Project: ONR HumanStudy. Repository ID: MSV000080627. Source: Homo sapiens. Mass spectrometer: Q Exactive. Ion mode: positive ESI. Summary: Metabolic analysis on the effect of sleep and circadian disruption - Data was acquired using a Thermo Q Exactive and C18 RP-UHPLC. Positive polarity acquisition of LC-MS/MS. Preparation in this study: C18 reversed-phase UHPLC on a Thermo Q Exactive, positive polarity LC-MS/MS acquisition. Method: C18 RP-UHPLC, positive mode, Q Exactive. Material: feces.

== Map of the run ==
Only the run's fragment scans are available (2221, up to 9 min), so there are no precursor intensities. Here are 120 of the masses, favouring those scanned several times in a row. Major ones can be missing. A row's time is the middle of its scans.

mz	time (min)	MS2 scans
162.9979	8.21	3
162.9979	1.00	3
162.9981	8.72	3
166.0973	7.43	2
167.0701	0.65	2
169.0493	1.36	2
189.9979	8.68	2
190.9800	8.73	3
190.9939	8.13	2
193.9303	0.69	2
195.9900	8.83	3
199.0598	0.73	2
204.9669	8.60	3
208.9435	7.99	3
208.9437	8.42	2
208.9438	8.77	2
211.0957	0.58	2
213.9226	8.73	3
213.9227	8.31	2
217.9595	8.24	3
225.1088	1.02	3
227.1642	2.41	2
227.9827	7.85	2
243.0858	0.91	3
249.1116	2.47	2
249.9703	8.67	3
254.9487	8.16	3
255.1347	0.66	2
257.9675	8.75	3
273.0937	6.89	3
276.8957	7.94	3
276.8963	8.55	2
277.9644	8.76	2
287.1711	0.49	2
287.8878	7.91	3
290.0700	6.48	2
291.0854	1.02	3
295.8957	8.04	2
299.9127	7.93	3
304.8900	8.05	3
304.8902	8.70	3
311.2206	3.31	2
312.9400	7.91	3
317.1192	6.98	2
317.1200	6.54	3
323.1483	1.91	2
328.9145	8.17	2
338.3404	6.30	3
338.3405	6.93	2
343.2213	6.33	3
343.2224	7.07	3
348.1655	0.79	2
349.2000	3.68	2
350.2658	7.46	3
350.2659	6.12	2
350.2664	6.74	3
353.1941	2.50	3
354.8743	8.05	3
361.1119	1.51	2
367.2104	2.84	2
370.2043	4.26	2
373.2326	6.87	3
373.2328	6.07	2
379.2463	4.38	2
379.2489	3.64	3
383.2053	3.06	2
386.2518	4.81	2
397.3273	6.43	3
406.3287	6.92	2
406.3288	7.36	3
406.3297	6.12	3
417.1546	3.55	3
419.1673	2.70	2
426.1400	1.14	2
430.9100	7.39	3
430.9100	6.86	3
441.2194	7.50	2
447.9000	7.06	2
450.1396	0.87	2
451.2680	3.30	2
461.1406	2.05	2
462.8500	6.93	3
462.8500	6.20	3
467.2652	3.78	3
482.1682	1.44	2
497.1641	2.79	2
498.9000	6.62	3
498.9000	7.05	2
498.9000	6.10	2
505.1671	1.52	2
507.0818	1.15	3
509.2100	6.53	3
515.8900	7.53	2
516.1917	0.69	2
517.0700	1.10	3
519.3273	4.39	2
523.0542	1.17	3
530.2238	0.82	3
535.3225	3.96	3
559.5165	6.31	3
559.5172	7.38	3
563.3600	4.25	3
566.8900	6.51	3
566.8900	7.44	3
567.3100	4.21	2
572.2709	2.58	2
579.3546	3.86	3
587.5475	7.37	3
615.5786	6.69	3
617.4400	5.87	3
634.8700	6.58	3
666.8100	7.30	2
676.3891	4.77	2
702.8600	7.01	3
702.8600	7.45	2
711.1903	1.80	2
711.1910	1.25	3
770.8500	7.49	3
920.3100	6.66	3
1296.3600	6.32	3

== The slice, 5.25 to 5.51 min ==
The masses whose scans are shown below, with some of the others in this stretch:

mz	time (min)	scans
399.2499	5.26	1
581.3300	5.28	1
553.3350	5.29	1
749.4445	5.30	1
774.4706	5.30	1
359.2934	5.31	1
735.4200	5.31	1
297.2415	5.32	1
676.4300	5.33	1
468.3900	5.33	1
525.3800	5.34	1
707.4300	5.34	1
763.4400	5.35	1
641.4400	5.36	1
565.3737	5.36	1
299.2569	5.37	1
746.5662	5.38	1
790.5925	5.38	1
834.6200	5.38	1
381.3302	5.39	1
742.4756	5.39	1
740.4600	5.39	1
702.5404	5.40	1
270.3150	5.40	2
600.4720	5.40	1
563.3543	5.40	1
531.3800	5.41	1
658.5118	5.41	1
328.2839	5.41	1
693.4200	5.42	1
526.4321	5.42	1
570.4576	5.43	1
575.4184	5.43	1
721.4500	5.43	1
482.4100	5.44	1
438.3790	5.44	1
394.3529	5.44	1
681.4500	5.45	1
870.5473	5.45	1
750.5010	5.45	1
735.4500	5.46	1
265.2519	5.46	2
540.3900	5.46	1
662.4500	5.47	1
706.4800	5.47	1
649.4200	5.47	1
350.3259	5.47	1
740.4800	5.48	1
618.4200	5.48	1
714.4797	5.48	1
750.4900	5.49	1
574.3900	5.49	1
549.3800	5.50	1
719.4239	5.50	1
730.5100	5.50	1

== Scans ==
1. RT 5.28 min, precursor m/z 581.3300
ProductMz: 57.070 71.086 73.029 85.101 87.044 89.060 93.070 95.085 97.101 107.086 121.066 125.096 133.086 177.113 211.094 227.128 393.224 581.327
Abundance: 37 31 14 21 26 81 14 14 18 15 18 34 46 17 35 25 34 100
Tentative composition C29H50NaO10+.
Assigned peaks:
57.070 C4H9+
71.086 C5H11+
73.029 C3H5O2+
85.101 C6H13+
87.044 C4H7O2+
89.060 C4H9O2+
93.070 C7H9+
95.085 C7H11+
97.101 C7H13+
107.086 C8H11+
121.066 C8H9O+
125.096 C8H13O+
133.086 C6H13O3+
177.113 C8H17O4+
211.094 C9H16NaO4+
227.128 C12H19O4+
581.327 precursor

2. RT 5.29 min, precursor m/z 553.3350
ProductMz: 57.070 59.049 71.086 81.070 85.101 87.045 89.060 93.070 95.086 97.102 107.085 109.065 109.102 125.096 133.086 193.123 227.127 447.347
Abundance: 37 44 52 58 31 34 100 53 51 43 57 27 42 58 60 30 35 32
Tentative composition C28H50NaO9+.
Assigned peaks:
57.070 C4H9+
59.049 C3H7O+
71.086 C5H11+
81.070 C6H9+
85.101 C6H13+
87.045 C4H7O2+
89.060 C4H9O2+
93.070 C7H9+
95.086 C7H11+
97.102 C7H13+
107.085 C8H11+
109.065 C7H9O+
109.102 C8H13+
125.096 C8H13O+
133.086 C6H13O3+
193.123 C12H17O2+
447.347 C26H48NaO4+ loss of C2H2O5

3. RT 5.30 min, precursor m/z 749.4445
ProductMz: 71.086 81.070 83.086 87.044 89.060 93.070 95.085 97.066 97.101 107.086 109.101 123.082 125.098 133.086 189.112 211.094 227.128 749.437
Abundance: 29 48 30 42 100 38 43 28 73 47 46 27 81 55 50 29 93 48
Fragments with one fitting formula: 109.101 C8H13+, 107.086 C8H11+, 97.101 C7H13+, 95.085 C7H11+, 93.070 C7H9+, 89.060 C4H9O2+, 87.044 C4H7O2+, 83.086 C6H11+, 81.070 C6H9+, 71.086 C5H11+.

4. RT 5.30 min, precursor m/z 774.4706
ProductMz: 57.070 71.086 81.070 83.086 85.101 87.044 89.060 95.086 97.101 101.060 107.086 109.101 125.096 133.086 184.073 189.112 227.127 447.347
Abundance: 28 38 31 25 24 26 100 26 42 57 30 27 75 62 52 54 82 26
Fragments with one fitting formula: 109.101 C8H13+, 107.086 C8H11+, 97.101 C7H13+, 95.086 C7H11+, 89.060 C4H9O2+, 87.044 C4H7O2+, 85.101 C6H13+, 83.086 C6H11+, 81.070 C6H9+, 71.086 C5H11+, 57.070 C4H9+.

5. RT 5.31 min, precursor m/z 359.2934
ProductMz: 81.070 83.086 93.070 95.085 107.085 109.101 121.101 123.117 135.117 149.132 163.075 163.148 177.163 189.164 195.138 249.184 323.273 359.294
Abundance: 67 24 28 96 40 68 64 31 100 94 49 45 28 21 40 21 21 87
C24H40O3, seen as [M+H-H2O]+. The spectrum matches Lithocholic acid, CC(CCC(=O)O)C1CCC2C3CCC4CC(O)CCC4(C)C3CCC12C (MSI level 2).
Assigned peaks:
81.070 C6H9+
83.086 C6H11+
93.070 C7H9+
95.085 C7H11+
107.085 C8H11+
109.101 C8H13+
121.101 C9H13+
123.117 C9H15+
135.117 C10H15+
149.132 C11H17+
163.148 C12H19+ loss of C12H20O2
177.163 C13H21+ loss of C11H18O2
189.164 C14H21+ loss of C10H18O2
195.138 C12H19O2+ loss of C12H20
249.184 C16H25O2+ loss of C8H14
323.273 C24H35+ loss of 2 H2O
359.294 precursor

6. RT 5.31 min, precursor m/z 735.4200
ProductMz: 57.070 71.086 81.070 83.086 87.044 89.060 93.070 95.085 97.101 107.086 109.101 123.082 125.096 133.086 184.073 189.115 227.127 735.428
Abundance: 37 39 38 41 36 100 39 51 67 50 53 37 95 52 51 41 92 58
Fragments with one fitting formula: 109.101 C8H13+, 107.086 C8H11+, 97.101 C7H13+, 95.085 C7H11+, 93.070 C7H9+, 89.060 C4H9O2+, 87.044 C4H7O2+, 83.086 C6H11+, 81.070 C6H9+, 71.086 C5H11+, 57.070 C4H9+.

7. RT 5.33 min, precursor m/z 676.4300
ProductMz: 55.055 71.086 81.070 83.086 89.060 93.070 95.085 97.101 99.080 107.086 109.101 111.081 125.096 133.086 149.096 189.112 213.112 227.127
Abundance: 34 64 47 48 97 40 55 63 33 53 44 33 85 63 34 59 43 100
Fragments with one fitting formula: 109.101 C8H13+, 107.086 C8H11+, 97.101 C7H13+, 95.085 C7H11+, 93.070 C7H9+, 89.060 C4H9O2+, 83.086 C6H11+, 81.070 C6H9+, 71.086 C5H11+, 55.055 C4H7+.

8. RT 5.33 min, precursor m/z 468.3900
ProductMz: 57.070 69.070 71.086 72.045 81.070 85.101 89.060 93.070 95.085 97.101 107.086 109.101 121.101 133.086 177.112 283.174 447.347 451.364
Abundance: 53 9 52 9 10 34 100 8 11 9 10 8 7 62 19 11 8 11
Tentatively Hexaethylene glycol monododecyl ether, CCCCCCCCCCCCOCCOCCOCCOCCOCCOCCO or a related isomer (C24H50O7, [M+NH4]+).
Assigned peaks:
57.070 C4H9+
69.070 C5H9+
71.086 C5H11+
81.070 C6H9+
85.101 C6H13+
93.070 C7H9+
95.085 C7H11+
97.101 C7H13+
107.086 C8H11+
109.101 C8H13+
121.101 C9H13+
283.174 C12H27O7+ loss of C12H27N
451.364 C24H51O7+ loss of NH3

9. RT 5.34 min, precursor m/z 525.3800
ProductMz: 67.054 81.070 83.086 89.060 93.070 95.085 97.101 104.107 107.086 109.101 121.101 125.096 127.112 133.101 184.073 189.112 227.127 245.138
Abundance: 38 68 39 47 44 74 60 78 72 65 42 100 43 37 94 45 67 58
Fragments with one fitting formula: 133.101 C10H13+, 121.101 C9H13+, 109.101 C8H13+, 107.086 C8H11+, 104.107 C5H14NO+, 97.101 C7H13+, 95.085 C7H11+, 93.070 C7H9+, 89.060 C4H9O2+, 83.086 C6H11+, 81.070 C6H9+, 67.054 C5H7+.

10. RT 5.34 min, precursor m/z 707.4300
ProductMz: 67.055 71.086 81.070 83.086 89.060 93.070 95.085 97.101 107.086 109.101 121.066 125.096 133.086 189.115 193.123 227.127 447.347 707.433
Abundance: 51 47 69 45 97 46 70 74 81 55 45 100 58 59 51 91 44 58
Fragments with one fitting formula: 109.101 C8H13+, 107.086 C8H11+, 97.101 C7H13+, 93.070 C7H9+, 89.060 C4H9O2+, 83.086 C6H11+, 81.070 C6H9+, 71.086 C5H11+, 67.055 C5H7+.

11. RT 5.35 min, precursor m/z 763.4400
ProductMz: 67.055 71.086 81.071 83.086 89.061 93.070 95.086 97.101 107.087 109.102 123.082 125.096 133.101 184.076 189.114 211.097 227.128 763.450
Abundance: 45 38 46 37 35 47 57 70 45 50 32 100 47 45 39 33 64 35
Fragments with one fitting formula: 133.101 C10H13+, 123.082 C8H11O+, 109.102 C8H13+, 107.087 C8H11+, 97.101 C7H13+, 95.086 C7H11+, 93.070 C7H9+, 89.061 C4H9O2+, 83.086 C6H11+, 81.071 C6H9+, 71.086 C5H11+, 67.055 C5H7+.

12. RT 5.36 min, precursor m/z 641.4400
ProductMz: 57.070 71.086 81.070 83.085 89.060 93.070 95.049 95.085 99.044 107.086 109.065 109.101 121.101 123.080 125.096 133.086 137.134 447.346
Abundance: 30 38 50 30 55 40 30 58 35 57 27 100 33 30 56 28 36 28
Fragments with one fitting formula: 121.101 C9H13+, 109.101 C8H13+, 107.086 C8H11+, 95.085 C7H11+, 93.070 C7H9+, 89.060 C4H9O2+, 83.085 C6H11+, 81.070 C6H9+, 71.086 C5H11+, 57.070 C4H9+.

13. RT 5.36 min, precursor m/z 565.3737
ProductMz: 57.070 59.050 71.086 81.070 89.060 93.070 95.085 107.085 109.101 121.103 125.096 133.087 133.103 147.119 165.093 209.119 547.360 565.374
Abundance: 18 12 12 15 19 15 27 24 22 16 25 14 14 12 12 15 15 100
Tentative composition C30H54NaO8+. Another ion of the same compound would help confirm this.
Assigned peaks:
57.070 C4H9+
59.050 C3H7O+
71.086 C5H11+
81.070 C6H9+
93.070 C7H9+
95.085 C7H11+
107.085 C8H11+
109.101 C8H13+
121.103 C9H13+
125.096 C8H13O+
547.360 C30H52NaO7+ loss of H2O
565.374 precursor

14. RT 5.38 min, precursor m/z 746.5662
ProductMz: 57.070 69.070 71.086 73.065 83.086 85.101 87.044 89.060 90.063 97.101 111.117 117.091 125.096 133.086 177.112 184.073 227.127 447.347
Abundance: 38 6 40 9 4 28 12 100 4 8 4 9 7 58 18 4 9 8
Ion C37H80NO13+, likely [M+NH4]+ of C37H76O13; structure open. Likely class: Organooxygen compounds.
Assigned peaks:
57.070 C4H9+
69.070 C5H9+
71.086 C5H11+
73.065 C4H9O+
83.086 C6H11+
85.101 C6H13+
87.044 C4H7O2+
89.060 C4H9O2+
97.101 C7H13+
111.117 C8H15+
117.091 C6H13O2+
125.096 C8H13O+
133.086 C6H13O3+
177.112 C8H17O4+
227.127 C12H19O4+

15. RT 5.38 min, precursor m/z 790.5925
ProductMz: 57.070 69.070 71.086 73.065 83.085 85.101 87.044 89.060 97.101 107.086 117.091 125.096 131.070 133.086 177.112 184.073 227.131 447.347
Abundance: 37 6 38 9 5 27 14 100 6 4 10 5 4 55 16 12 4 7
Ion C39H84NO14+, likely [M+NH4]+ of C39H80O14; structure open.
Candidates for C39H80O14 [M+NH4]+, with the chance of each:
CCCCCCCCCCCCCOCCOCCOCCOCCOCCOCCOCCOCCOCCOCCOCCOCCOCCO (0.26)
CC(C)CCCCCCCCCCOCCOCCOCCOCCOCCOCCOCCOCCOCCOCCOCCOCCOCCO (0.05)
other (0.69)
Assigned peaks:
57.070 C4H9+
69.070 C5H9+
71.086 C5H11+
73.065 C4H9O+
83.085 C6H11+
85.101 C6H13+
87.044 C4H7O2+
89.060 C4H9O2+
97.101 C7H13+
117.091 C6H13O2+
125.096 C8H13O+
133.086 C6H13O3+
177.112 C8H17O4+

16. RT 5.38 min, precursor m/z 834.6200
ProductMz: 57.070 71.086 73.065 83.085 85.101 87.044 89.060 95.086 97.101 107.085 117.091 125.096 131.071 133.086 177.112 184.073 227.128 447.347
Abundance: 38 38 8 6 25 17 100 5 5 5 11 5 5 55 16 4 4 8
Ion C41H88NO15+, likely [M+NH4]+ of C41H84O15; structure open.
Candidates for C41H84O15 [M+NH4]+, with the chance of each:
CCCCCCCCCCCCCOCCOCCOCCOCCOCCOCCOCCOCCOCCOCCOCCOCCOCCOCCO (0.28)
CC(C)CCCCCCCCCCOCCOCCOCCOCCOCCOCCOCCOCCOCCOCCOCCOCCOCCOCCO (0.06)
other (0.66)
Assigned peaks:
57.070 C4H9+
71.086 C5H11+
73.065 C4H9O+
83.085 C6H11+
85.101 C6H13+
87.044 C4H7O2+
89.060 C4H9O2+
95.086 C7H11+
97.101 C7H13+
107.085 C8H11+
117.091 C6H13O2+
125.096 C8H13O+
131.071 C6H11O3+
133.086 C6H13O3+
177.112 C8H17O4+
227.128 C12H19O4+
447.347 C28H47O4+

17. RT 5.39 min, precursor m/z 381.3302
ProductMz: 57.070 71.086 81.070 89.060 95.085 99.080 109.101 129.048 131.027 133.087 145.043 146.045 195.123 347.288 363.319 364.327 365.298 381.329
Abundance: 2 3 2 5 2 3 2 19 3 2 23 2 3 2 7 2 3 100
Neutral losses: H2O to 363.319. Fragments with one fitting formula: 109.101 C8H13+, 89.060 C4H9O2+, 81.070 C6H9+, 71.086 C5H11+, 57.070 C4H9+.

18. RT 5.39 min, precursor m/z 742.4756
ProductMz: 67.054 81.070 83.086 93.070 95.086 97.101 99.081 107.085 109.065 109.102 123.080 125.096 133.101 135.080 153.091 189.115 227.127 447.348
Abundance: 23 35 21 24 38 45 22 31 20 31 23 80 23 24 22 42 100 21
A weak lead: PC 30:1, C38H74NO8P, [M+K]+. Another ion of the same compound would help confirm this.
Assigned peaks:
67.054 C5H7+
81.070 C6H9+
83.086 C6H11+
93.070 C7H9+
95.086 C7H11+
97.101 C7H13+
99.081 C6H11O+
107.085 C8H11+
109.065 C7H9O+
109.102 C8H13+
123.080 C8H11O+
125.096 C8H13O+
133.101 C10H13+
135.080 C9H11O+
153.091 C9H13O2+
227.127 C12H19O4+

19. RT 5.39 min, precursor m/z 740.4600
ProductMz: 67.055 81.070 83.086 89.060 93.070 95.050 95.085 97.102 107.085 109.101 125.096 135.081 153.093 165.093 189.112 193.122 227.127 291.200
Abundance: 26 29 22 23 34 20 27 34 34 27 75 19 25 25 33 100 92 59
Fragments with one fitting formula: 109.101 C8H13+, 107.085 C8H11+, 97.102 C7H13+, 95.085 C7H11+, 95.050 C6H7O+, 93.070 C7H9+, 89.060 C4H9O2+, 83.086 C6H11+, 81.070 C6H9+, 67.055 C5H7+.

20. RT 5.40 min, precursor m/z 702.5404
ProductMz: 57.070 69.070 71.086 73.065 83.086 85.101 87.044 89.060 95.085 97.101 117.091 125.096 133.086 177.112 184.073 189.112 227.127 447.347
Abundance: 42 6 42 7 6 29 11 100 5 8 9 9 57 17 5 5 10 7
Ion C35H76NO12+, likely [M+NH4]+ of C35H72O12; structure open.
Assigned peaks:
57.070 C4H9+
69.070 C5H9+
71.086 C5H11+
73.065 C4H9O+
83.086 C6H11+
85.101 C6H13+
87.044 C4H7O2+
89.060 C4H9O2+
95.085 C7H11+
97.101 C7H13+
117.091 C6H13O2+
125.096 C8H13O+
133.086 C6H13O3+
177.112 C8H17O4+
189.112 C9H17O4+
227.127 C12H19O4+

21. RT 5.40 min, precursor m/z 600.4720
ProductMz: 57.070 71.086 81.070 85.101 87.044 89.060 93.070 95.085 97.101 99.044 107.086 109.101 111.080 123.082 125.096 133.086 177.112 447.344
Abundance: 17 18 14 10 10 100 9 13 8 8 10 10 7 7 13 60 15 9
Likely Polidocanol, CCCCCCCCCCCCOCCOCCOCCOCCOCCOCCOCCOCCOCCO or a close isomer (C30H62O10, [M+NH4]+). This scan alone may not settle the call.
Assigned peaks:
57.070 C4H9+
71.086 C5H11+
81.070 C6H9+
85.101 C6H13+
87.044 C4H7O2+
89.060 C4H9O2+
93.070 C7H9+
95.085 C7H11+
97.101 C7H13+
99.044 C5H7O2+
107.086 C8H11+
109.101 C8H13+
111.080 C7H11O+
123.082 C8H11O+
125.096 C8H13O+
133.086 C6H13O3+
177.112 C8H17O4+

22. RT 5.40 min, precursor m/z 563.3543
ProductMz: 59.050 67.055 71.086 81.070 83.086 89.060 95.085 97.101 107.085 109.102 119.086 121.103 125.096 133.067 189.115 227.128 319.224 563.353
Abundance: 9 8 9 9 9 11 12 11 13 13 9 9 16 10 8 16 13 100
Tentative composition C30H52NaO8+.
Assigned peaks:
59.050 C3H7O+
67.055 C5H7+
71.086 C5H11+
81.070 C6H9+
83.086 C6H11+
95.085 C7H11+
97.101 C7H13+
107.085 C8H11+
109.102 C8H13+
119.086 C9H11+
121.103 C9H13+
125.096 C8H13O+
227.128 C12H19O4+
563.353 precursor

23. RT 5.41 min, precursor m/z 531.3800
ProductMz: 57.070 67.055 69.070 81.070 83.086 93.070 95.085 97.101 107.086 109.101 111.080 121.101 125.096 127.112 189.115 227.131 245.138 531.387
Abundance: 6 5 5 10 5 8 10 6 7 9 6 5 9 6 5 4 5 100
Candidate ion formulas, none certain: C31H51N2O5+, score 0.18. Fragments with one fitting formula: 121.101 C9H13+, 109.101 C8H13+, 107.086 C8H11+, 97.101 C7H13+, 95.085 C7H11+, 93.070 C7H9+, 83.086 C6H11+, 81.070 C6H9+, 69.070 C5H9+, 67.055 C5H7+, 57.070 C4H9+.

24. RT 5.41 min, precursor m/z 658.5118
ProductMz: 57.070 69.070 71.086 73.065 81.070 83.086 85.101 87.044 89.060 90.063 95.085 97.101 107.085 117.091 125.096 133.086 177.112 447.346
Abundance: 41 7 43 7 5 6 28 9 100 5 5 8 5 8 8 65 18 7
Tentatively C13-Alcohol-10-ethoxylate, CCCCCCCCCCCCCOCCOCCOCCOCCOCCOCCOCCOCCOCCOCCO or a related isomer (C33H68O11, [M+NH4]+).
Candidates for C33H68O11 [M+NH4]+, with the chance of each:
C13-Alcohol-10-ethoxylate, CCCCCCCCCCCCCOCCOCCOCCOCCOCCOCCOCCOCCOCCOCCO (0.38)
CC(C)CCCCCCCCCCOCCOCCOCCOCCOCCOCCOCCOCCOCCOCCO (0.04)
other (0.58)
Assigned peaks:
57.070 C4H9+
69.070 C5H9+
71.086 C5H11+
73.065 C4H9O+
81.070 C6H9+
83.086 C6H11+
85.101 C6H13+
87.044 C4H7O2+
89.060 C4H9O2+
95.085 C7H11+
97.101 C7H13+
107.085 C8H11+
117.091 C6H13O2+
125.096 C8H13O+
133.086 C6H13O3+
177.112 C8H17O4+

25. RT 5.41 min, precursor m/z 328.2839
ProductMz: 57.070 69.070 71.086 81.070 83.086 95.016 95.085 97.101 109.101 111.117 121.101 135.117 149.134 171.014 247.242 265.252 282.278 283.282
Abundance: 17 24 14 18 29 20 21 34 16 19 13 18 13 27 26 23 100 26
Ion C19H38NO3+, likely [M+H]+ of C19H37NO3; structure open.
Assigned peaks:
57.070 C4H9+
69.070 C5H9+
71.086 C5H11+
81.070 C6H9+
83.086 C6H11+
95.085 C7H11+
97.101 C7H13+
109.101 C8H13+
111.117 C8H15+
121.101 C9H13+
135.117 C10H15+
247.242 C18H31+
265.252 C18H33O+ loss of CH5NO2
282.278 C18H36NO+ loss of CH2O2

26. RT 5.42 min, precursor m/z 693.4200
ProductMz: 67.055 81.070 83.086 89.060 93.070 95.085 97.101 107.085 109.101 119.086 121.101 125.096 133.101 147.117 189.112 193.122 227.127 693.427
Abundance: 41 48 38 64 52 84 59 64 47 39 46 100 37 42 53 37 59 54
Candidate ion formulas, none certain: C38H61O11+, score 0.14. Fragments with one fitting formula: 147.117 C11H15+, 133.101 C10H13+, 121.101 C9H13+, 119.086 C9H11+, 109.101 C8H13+, 107.085 C8H11+, 97.101 C7H13+, 95.085 C7H11+, 93.070 C7H9+, 89.060 C4H9O2+, 83.086 C6H11+, 81.070 C6H9+, 67.055 C5H7+.

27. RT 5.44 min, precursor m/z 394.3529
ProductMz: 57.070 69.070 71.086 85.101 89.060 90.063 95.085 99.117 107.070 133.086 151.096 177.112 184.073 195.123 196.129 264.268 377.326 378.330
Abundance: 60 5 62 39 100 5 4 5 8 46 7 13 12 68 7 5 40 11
Ion C21H48NO5+, likely [M+NH4]+ of C21H44O5; structure open. Likely class: Organooxygen compounds.
Assigned peaks:
57.070 C4H9+
69.070 C5H9+
71.086 C5H11+
85.101 C6H13+
95.085 C7H11+
99.117 C7H15+
107.070 C4H11O3+
151.096 C6H15O4+
195.123 C8H19O5+ loss of C13H29N
264.268 C18H34N+
377.326 C21H45O5+ loss of NH3

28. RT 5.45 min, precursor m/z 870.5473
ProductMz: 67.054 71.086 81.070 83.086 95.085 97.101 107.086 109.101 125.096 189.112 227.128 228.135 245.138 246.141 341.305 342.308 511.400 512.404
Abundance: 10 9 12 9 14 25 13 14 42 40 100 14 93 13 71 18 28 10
Fragments with one fitting formula: 109.101 C8H13+, 107.086 C8H11+, 97.101 C7H13+, 95.085 C7H11+, 83.086 C6H11+, 81.070 C6H9+, 71.086 C5H11+, 67.054 C5H7+.

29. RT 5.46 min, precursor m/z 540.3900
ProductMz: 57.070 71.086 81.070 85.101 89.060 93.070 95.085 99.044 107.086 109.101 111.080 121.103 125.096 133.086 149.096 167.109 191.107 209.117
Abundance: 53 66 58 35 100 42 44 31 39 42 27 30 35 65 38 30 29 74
Tentative composition C30H54NO7+. This scan alone may not settle the call.
Assigned peaks:
57.070 C4H9+
71.086 C5H11+
81.070 C6H9+
85.101 C6H13+
93.070 C7H9+
95.085 C7H11+
99.044 C5H7O2+
107.086 C8H11+
109.101 C8H13+
111.080 C7H11O+
121.103 C9H13+
125.096 C8H13O+
149.096 C10H13O+
191.107 C12H15O2+
209.117 C12H17O3+

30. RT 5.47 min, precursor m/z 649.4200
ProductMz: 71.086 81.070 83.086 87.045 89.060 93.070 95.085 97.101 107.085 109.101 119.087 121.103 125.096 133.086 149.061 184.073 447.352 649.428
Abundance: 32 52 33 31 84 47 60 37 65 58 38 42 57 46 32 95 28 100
Fragments with one fitting formula: 121.103 C9H13+, 109.101 C8H13+, 107.085 C8H11+, 97.101 C7H13+, 95.085 C7H11+, 93.070 C7H9+, 89.060 C4H9O2+, 87.045 C4H7O2+, 83.086 C6H11+, 81.070 C6H9+, 71.086 C5H11+.

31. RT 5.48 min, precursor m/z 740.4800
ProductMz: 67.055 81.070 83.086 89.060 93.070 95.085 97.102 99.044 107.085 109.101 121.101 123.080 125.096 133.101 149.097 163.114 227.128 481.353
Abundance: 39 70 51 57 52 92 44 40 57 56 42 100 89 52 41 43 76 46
Fragments with one fitting formula: 133.101 C10H13+, 121.101 C9H13+, 109.101 C8H13+, 97.102 C7H13+, 93.070 C7H9+, 89.060 C4H9O2+, 83.086 C6H11+, 81.070 C6H9+, 67.055 C5H7+.

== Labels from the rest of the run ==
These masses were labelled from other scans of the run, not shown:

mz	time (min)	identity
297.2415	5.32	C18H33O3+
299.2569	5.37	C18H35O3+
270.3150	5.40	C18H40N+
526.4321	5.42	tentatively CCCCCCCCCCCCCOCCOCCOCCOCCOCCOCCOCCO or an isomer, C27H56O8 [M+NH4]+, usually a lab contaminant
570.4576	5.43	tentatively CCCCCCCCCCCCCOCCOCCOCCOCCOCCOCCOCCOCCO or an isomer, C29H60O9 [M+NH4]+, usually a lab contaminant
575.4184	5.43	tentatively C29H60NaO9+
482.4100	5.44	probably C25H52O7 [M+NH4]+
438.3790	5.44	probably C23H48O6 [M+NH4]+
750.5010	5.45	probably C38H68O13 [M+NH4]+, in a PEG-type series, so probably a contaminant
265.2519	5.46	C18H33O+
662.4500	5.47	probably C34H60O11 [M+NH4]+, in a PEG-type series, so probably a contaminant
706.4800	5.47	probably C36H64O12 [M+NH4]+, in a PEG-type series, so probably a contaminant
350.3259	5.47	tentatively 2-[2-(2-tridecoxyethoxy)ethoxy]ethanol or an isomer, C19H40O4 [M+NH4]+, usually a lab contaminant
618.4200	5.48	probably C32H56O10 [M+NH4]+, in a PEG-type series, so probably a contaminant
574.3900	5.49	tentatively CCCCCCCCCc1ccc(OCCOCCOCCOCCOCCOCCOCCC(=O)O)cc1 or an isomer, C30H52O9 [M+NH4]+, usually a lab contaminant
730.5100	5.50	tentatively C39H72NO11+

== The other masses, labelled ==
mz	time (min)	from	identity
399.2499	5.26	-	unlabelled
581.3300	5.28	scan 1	tentatively C29H50NaO10+
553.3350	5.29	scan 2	tentatively C28H50NaO9+
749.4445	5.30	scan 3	unlabelled
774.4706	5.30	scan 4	unlabelled
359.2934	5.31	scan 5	putatively Lithocholic acid, C24H40O3 [M+H-H2O]+
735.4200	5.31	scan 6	unlabelled
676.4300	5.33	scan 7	unlabelled
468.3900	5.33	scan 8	tentatively Hexaethylene glycol monododecyl ether or an isomer, C24H50O7 [M+NH4]+, usually a lab contaminant
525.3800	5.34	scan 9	unlabelled
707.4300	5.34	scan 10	unlabelled
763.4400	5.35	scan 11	unlabelled
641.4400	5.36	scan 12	unlabelled
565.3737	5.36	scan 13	tentatively C30H54NaO8+
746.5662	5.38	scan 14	probably C37H76O13 [M+NH4]+
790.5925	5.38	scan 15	probably C39H80O14 [M+NH4]+
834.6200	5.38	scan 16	probably C41H84O15 [M+NH4]+
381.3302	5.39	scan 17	unlabelled
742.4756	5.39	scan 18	tentatively PC 30:1, C38H74NO8P [M+K]+
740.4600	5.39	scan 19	unlabelled
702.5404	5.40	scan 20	probably C35H72O12 [M+NH4]+
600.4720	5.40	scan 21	likely Polidocanol or an isomer, C30H62O10 [M+NH4]+, usually a lab contaminant
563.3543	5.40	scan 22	tentatively C30H52NaO8+
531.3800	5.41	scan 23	unlabelled
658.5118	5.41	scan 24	tentatively C13-Alcohol-10-ethoxylate or an isomer, C33H68O11 [M+NH4]+, usually a lab contaminant
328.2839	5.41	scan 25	probably C19H37NO3 [M+H]+
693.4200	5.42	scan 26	unlabelled
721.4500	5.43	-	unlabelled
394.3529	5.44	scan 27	probably C21H44O5 [M+NH4]+
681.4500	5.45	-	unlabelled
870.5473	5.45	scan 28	unlabelled
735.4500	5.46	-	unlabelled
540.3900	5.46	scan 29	tentatively C30H54NO7+
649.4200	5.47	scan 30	unlabelled
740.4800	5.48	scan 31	unlabelled
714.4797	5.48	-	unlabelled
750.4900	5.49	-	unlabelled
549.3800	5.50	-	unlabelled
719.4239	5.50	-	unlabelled